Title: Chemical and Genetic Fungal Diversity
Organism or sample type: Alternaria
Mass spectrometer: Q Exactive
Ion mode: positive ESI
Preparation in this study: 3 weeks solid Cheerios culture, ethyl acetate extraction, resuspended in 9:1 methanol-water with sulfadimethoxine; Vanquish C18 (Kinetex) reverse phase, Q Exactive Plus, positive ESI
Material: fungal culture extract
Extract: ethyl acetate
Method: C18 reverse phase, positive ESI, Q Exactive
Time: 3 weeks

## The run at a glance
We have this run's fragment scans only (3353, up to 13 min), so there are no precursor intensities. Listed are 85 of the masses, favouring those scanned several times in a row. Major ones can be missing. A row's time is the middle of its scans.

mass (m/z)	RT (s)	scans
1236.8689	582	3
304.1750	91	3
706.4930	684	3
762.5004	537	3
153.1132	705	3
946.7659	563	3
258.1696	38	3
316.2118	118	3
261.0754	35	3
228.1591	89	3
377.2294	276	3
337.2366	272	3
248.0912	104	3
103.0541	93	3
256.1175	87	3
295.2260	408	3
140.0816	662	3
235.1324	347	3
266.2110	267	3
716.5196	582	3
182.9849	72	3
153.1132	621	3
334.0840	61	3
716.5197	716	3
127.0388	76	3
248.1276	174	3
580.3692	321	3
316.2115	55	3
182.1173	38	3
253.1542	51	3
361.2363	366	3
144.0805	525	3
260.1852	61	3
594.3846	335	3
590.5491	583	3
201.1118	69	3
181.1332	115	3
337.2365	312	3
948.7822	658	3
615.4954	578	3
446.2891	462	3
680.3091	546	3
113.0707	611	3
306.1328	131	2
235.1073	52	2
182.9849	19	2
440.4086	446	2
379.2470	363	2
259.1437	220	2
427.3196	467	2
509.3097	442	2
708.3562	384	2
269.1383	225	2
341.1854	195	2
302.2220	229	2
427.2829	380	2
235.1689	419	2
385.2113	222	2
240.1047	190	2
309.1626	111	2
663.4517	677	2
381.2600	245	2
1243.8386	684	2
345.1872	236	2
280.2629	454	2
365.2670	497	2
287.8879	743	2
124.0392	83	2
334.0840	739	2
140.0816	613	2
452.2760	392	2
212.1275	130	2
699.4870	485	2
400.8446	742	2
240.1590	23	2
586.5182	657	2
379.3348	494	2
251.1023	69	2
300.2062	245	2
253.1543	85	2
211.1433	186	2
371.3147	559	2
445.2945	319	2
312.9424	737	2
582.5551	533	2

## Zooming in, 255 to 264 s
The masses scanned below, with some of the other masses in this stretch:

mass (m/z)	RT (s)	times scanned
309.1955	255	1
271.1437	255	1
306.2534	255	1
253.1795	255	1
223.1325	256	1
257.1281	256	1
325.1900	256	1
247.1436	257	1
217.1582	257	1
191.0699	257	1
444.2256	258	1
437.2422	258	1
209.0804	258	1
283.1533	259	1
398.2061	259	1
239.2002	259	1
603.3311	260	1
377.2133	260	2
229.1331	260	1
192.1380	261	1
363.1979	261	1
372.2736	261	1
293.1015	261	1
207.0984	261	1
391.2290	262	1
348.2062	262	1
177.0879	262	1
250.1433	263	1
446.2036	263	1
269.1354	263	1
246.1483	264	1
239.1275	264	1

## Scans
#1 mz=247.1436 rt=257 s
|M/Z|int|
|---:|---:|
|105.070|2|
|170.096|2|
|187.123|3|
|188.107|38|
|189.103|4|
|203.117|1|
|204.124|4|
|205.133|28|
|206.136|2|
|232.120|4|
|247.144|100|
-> The ion is C14H19N2O2+. Confidence 0.99.
Peak formulas, by exact mass: 247.144: C14H19N2O2+ precursor; 205.133: C12H17N2O+ (C2H2O lost); 189.103: C11H13N2O+ (C3H6O lost); 188.107: C12H14NO+ (C2H5NO lost); 187.123: C12H15N2+ (C2H4O2 lost); 170.096: C12H12N+ (C2H7NO2 lost); 105.070: C8H9+

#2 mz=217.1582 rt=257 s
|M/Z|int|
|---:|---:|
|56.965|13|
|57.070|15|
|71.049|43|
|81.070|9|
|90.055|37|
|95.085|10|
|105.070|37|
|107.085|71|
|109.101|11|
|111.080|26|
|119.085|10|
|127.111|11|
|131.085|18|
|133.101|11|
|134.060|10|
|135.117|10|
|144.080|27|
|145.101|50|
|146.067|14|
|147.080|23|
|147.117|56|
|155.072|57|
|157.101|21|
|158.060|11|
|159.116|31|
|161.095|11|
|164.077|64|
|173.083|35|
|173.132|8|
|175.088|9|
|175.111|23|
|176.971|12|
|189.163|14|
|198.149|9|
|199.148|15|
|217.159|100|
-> The ion is C15H21O+. Confidence 1.00.
Peak formulas, by exact mass: 217.159: C15H21O+ precursor; 199.148: C15H19+ (H2O lost); 189.163: C14H21+ (CO lost); 175.111: C12H15O+ (C3H6 lost); 173.132: C13H17+ (C2H4O lost); 161.095: C11H13O+ (C4H8 lost); 159.116: C12H15+ (C3H6O lost); 157.101: C12H13+ (C3H8O lost); 147.117: C11H15+ (C4H6O lost); 147.080: C10H11O+ (C5H10 lost); 145.101: C11H13+ (C4H8O lost); 135.117: C10H15+ (C5H6O lost); 133.101: C10H13+ (C5H8O lost); 131.085: C10H11+ (C5H10O lost); 127.111: C8H15O+ (C7H6 lost); 119.085: C9H11+ (C6H10O lost); 111.080: C7H11O+; 109.101: C8H13+; 107.085: C8H11+; 105.070: C8H9+; 95.085: C7H11+; 81.070: C6H9+; 71.049: C4H7O+; 57.070: C4H9+

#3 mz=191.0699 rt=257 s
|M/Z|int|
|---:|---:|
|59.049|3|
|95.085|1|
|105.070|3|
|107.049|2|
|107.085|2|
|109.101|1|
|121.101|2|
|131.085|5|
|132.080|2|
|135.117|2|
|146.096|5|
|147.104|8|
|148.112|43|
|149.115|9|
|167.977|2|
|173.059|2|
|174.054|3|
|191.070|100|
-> The ion is C11H11O3+. A better scan would help confirm this.

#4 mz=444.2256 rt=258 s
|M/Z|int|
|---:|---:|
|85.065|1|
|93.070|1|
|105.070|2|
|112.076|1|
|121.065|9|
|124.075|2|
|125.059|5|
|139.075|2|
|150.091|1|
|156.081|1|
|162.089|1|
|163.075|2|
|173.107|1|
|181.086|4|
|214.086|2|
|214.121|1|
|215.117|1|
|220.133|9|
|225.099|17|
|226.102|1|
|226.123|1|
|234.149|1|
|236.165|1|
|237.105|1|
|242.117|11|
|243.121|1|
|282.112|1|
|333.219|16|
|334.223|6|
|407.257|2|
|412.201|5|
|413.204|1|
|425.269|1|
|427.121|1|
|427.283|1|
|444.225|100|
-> Ion formula probably C25H31N3NaO3+. A better scan would help confirm this. Confidence 0.72.
Peak formulas, by exact mass: 444.225: C25H31N3NaO3+ precursor; 333.219: C22H30NaO+; 282.112: C17H16NO3+; 242.117: C15H16NO2+; 236.165: C14H22NO2+; 234.149: C14H20NO2+; 226.123: C15H16NO+; 225.099: C12H14N2NaO+; 220.133: C13H18NO2+; 215.117: C13H15N2O+; 214.121: C14H16NO+; 214.086: C13H12NO2+; 181.086: C10H13O3+; 173.107: C11H13N2+; 163.075: C10H11O2+; 162.089: C8H13NNaO+; 156.081: C11H10N+; 150.091: C9H12NO+; 139.075: C8H11O2+; 125.059: C7H9O2+; 124.075: C7H10NO+; 121.065: C8H9O+; 112.076: C6H10NO+; 105.070: C8H9+; 93.070: C7H9+; 85.065: C5H9O+

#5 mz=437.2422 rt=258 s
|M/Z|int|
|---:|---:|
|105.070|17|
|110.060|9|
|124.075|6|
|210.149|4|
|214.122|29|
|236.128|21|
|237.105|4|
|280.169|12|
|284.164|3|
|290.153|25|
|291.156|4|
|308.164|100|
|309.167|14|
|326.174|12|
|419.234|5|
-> Ion formula probably C26H33N2O4+. Confidence 0.86.
Peak formulas, by exact mass: 326.174: C20H24NO3+; 308.164: C20H22NO2+; 290.153: C20H20NO+; 280.169: C19H22NO+; 236.128: C13H18NO3+; 214.122: C14H16NO+; 124.075: C7H10NO+; 110.060: C6H8NO+; 105.070: C8H9+

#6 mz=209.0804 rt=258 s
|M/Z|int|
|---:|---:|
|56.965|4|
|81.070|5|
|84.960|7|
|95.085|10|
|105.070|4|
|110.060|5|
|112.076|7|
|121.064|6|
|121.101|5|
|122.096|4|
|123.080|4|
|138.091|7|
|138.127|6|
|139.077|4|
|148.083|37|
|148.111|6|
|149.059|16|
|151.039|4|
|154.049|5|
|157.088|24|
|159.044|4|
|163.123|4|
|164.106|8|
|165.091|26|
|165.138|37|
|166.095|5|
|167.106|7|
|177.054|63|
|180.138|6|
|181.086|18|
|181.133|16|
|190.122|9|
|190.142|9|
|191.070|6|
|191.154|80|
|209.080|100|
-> The ion is C11H13O4+.

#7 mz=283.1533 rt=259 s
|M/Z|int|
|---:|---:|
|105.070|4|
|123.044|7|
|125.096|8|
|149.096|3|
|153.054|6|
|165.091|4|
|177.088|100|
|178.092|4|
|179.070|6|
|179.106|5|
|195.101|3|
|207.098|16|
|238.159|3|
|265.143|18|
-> Ion formula probably C15H23O5+. A better scan would help confirm this. Some main peaks are unassigned, so the spectrum may be mixed.

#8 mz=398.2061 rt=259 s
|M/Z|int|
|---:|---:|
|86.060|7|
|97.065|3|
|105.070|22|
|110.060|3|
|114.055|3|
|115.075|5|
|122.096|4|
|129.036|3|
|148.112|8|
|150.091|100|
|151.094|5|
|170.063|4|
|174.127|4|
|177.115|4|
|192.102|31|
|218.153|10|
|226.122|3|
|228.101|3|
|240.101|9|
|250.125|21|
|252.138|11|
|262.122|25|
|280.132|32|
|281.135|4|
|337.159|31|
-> Ion formula probably C22H28N3O4+. Confidence 0.63.
Peak formulas, by exact mass: 280.132: C18H18NO2+; 262.122: C18H16NO+; 252.138: C17H18NO+; 240.101: C15H14NO2+; 218.153: C14H20NO+; 192.102: C11H14NO2+; 174.127: C12H16N+; 150.091: C9H12NO+; 148.112: C10H14N+; 115.075: C6H11O2+; 105.070: C8H9+; 86.060: C4H8NO+

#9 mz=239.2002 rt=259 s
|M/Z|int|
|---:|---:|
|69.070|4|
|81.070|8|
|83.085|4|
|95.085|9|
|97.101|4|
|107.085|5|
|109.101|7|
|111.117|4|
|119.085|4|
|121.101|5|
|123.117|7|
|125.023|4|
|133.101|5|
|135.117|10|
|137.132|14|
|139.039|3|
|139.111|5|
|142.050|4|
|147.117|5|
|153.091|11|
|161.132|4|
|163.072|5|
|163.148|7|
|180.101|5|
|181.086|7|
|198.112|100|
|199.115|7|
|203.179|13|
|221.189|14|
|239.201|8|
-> Ion C15H27O2+, likely [M+H]+ of C15H26O2; structure open. Some main peaks are unassigned, so the spectrum may be mixed.

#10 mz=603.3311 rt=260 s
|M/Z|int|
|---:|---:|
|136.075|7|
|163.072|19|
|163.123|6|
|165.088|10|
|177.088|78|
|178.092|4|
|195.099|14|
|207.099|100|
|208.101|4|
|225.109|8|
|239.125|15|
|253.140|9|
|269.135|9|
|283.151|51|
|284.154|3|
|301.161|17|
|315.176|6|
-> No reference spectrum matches. Candidate ion formulas, none certain: C30H47N6O5S+ 0.19. By mass alone: 163.123 C10H15N2+, 136.075 C8H10NO+.

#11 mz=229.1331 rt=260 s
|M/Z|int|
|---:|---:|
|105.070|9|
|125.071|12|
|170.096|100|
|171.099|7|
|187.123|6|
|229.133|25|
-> Ion C14H17N2O+, likely [M+H]+ of C14H16N2O; structure open. Confidence 0.99.
Ranked candidates for C14H16N2O [M+H]+: 1-(2,4,5,6-tetrahydro-1H-azepino[4,5-b]indol-3-yl)ethanone, CC(=O)N1CCc2[nH]c3ccccc3c2CC1 32%; CC(=O)N1CCc2c([nH]c3ccccc23)C1C 9%; something else 59%
Peak formulas, by exact mass: 229.133: C14H17N2O+ precursor; 187.123: C12H15N2+ (C2H2O lost); 170.096: C12H12N+ (C2H5NO lost); 125.071: C6H9N2O+; 105.070: C8H9+

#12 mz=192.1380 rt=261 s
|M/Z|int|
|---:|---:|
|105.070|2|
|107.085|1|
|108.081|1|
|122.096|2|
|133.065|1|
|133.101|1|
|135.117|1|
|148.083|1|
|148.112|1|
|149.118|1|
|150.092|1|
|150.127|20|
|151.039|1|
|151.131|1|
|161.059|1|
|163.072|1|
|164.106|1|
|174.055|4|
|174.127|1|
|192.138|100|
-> Ion C12H18NO+, likely [M+H]+ of C12H17NO; structure open. Confidence 0.88.
Ranked candidates for C12H17NO [M+H]+: N-(2,6-Diethylphenyl)acetamide, CCc1cccc(CC)c1NC(C)=O 12%; something else 88%
Peak formulas, by exact mass: 192.138: C12H18NO+ precursor; 174.127: C12H16N+ (H2O lost); 164.106: C10H14NO+ (C2H4 lost); 150.127: C10H16N+ (C2H2O lost); 148.112: C10H14N+ (C2H4O lost); 135.117: C10H15+ (C2H3NO lost); 133.101: C10H13+ (C2H5NO lost); 133.065: C9H9O+ (C3H9N lost); 122.096: C8H12N+ (C4H6O lost); 108.081: C7H10N+ (C5H8O lost); 107.085: C8H11+ (C4H7NO lost); 105.070: C8H9+ (C4H9NO lost)

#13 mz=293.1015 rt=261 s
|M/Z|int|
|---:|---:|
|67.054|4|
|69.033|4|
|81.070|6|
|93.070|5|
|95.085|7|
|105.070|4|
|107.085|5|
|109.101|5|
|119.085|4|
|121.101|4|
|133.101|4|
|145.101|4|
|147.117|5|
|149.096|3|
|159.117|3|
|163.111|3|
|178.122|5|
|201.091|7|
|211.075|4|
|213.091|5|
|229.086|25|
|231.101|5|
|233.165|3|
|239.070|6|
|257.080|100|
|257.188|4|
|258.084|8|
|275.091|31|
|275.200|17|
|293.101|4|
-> Likely Altenuene, COc1cc(O)c2c(c1)C1=CC(O)C(O)CC1(C)OC2=O (C15H16O6, [M+H]+). Confidence 0.89.
Ranked candidates for C15H16O6 [M+H]+: Altenuene, COc1cc(O)c2c(c1)C1=CC(O)C(O)CC1(C)OC2=O 89%; something else 11%
Peak formulas, by exact mass: 293.101: C15H17O6+ precursor; 275.091: C15H15O5+ (H2O lost); 257.080: C15H13O4+ (2 H2O lost); 239.070: C15H11O3+ (3 H2O lost); 231.101: C14H15O3+ (CH2O3 lost); 229.086: C14H13O3+ (CH2O2 + H2O lost); 213.091: C14H13O2+ (CH4O4 lost); 201.091: C13H13O2+ (C2H4O4 lost); 147.117: C11H15+; 145.101: C11H13+; 121.101: C9H13+; 109.101: C8H13+; 107.085: C8H11+; 105.070: C8H9+; 95.085: C7H11+; 93.070: C7H9+; 81.070: C6H9+; 69.033: C4H5O+; 67.054: C5H7+

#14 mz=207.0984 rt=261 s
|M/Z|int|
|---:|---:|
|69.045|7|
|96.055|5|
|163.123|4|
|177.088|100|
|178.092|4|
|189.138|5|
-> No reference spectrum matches. Candidate ion formulas, none certain: C8H11N6O+ 0.38. Mass differences fit CH2O to 177.088. By mass alone: 69.045 C3H5N2+.

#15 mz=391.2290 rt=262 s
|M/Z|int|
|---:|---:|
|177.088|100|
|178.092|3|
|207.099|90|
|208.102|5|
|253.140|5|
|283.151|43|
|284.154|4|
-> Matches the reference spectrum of Hexa(methoxymethyl)melamine. Formula C15H30N6O6, ion [M+H]+, structure COCN(COC)c1nc(N(COC)COC)nc(N(COC)COC)n1.
Peak formulas, by exact mass: 207.099: C8H11N6O+; 177.088: C7H9N6+

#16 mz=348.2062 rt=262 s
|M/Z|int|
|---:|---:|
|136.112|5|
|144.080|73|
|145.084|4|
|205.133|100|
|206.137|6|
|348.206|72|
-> Ion C22H26N3O+, likely [M+H]+ of C22H25N3O; structure open. Confidence 0.80.
Peak formulas, by exact mass: 348.206: C22H26N3O+ precursor; 205.133: C12H17N2O+; 144.080: C10H10N+; 136.112: C9H14N+

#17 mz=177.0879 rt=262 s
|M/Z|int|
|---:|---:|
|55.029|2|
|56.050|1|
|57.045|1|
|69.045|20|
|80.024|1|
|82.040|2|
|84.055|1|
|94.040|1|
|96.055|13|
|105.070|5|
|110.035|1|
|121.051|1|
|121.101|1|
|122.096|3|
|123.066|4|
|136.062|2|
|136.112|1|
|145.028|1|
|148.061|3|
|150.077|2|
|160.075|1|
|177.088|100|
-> Ion C7H9N6+, likely [M+H]+ of C7H8N6; structure open. Confidence 0.73.
Peak formulas, by exact mass: 177.088: C7H9N6+ precursor; 150.077: C6H8N5+ (HCN lost); 148.061: C6H6N5+ (CH3N lost); 136.062: C5H6N5+ (C2H3N lost); 123.066: C5H7N4+ (C2H2N2 lost); 121.051: C5H5N4+ (C2H4N2 lost); 96.055: C4H6N3+ (C3H3N3 lost); 94.040: C4H4N3+ (C3H5N3 lost); 84.055: C3H6N3+ (C4H3N3 lost); 82.040: C3H4N3+ (C4H5N3 lost); 80.024: C3H2N3+ (C4H7N3 lost); 69.045: C3H5N2+; 57.045: C2H5N2+; 56.050: C3H6N+; 55.029: C2H3N2+

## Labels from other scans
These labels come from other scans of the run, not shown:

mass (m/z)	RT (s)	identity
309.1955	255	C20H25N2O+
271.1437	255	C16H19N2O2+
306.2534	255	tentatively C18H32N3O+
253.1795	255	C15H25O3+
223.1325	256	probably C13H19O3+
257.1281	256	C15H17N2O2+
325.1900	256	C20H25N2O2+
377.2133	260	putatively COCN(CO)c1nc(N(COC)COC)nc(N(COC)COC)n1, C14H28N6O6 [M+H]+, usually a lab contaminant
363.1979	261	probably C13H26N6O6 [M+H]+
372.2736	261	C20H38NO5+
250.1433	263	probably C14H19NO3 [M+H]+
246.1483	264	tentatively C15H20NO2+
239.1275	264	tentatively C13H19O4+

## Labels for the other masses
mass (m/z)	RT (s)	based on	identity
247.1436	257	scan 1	C14H19N2O2+
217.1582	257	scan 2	C15H21O+
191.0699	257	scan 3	probably C11H11O3+
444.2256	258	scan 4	tentatively C25H31N3NaO3+
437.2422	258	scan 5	tentatively C26H33N2O4+
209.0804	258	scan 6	probably C11H13O4+
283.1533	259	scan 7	tentatively C15H23O5+ (the spectrum may be mixed)
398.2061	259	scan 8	tentatively C22H28N3O4+
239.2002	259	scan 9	probably C15H26O2 [M+H]+ (the spectrum may be mixed)
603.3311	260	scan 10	unknown
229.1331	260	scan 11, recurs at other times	probably C14H16N2O [M+H]+ (perhaps background, or a peak's tail)
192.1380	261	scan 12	probably C12H17NO [M+H]+
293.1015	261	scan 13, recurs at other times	likely Altenuene, C15H16O6 [M+H]+ (perhaps background, or a peak's tail)
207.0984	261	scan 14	unknown
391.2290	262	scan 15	putatively Hexa(methoxymethyl)melamine, C15H30N6O6 [M+H]+, usually a lab contaminant
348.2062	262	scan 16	probably C22H25N3O [M+H]+
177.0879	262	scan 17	probably C7H8N6 [M+H]+
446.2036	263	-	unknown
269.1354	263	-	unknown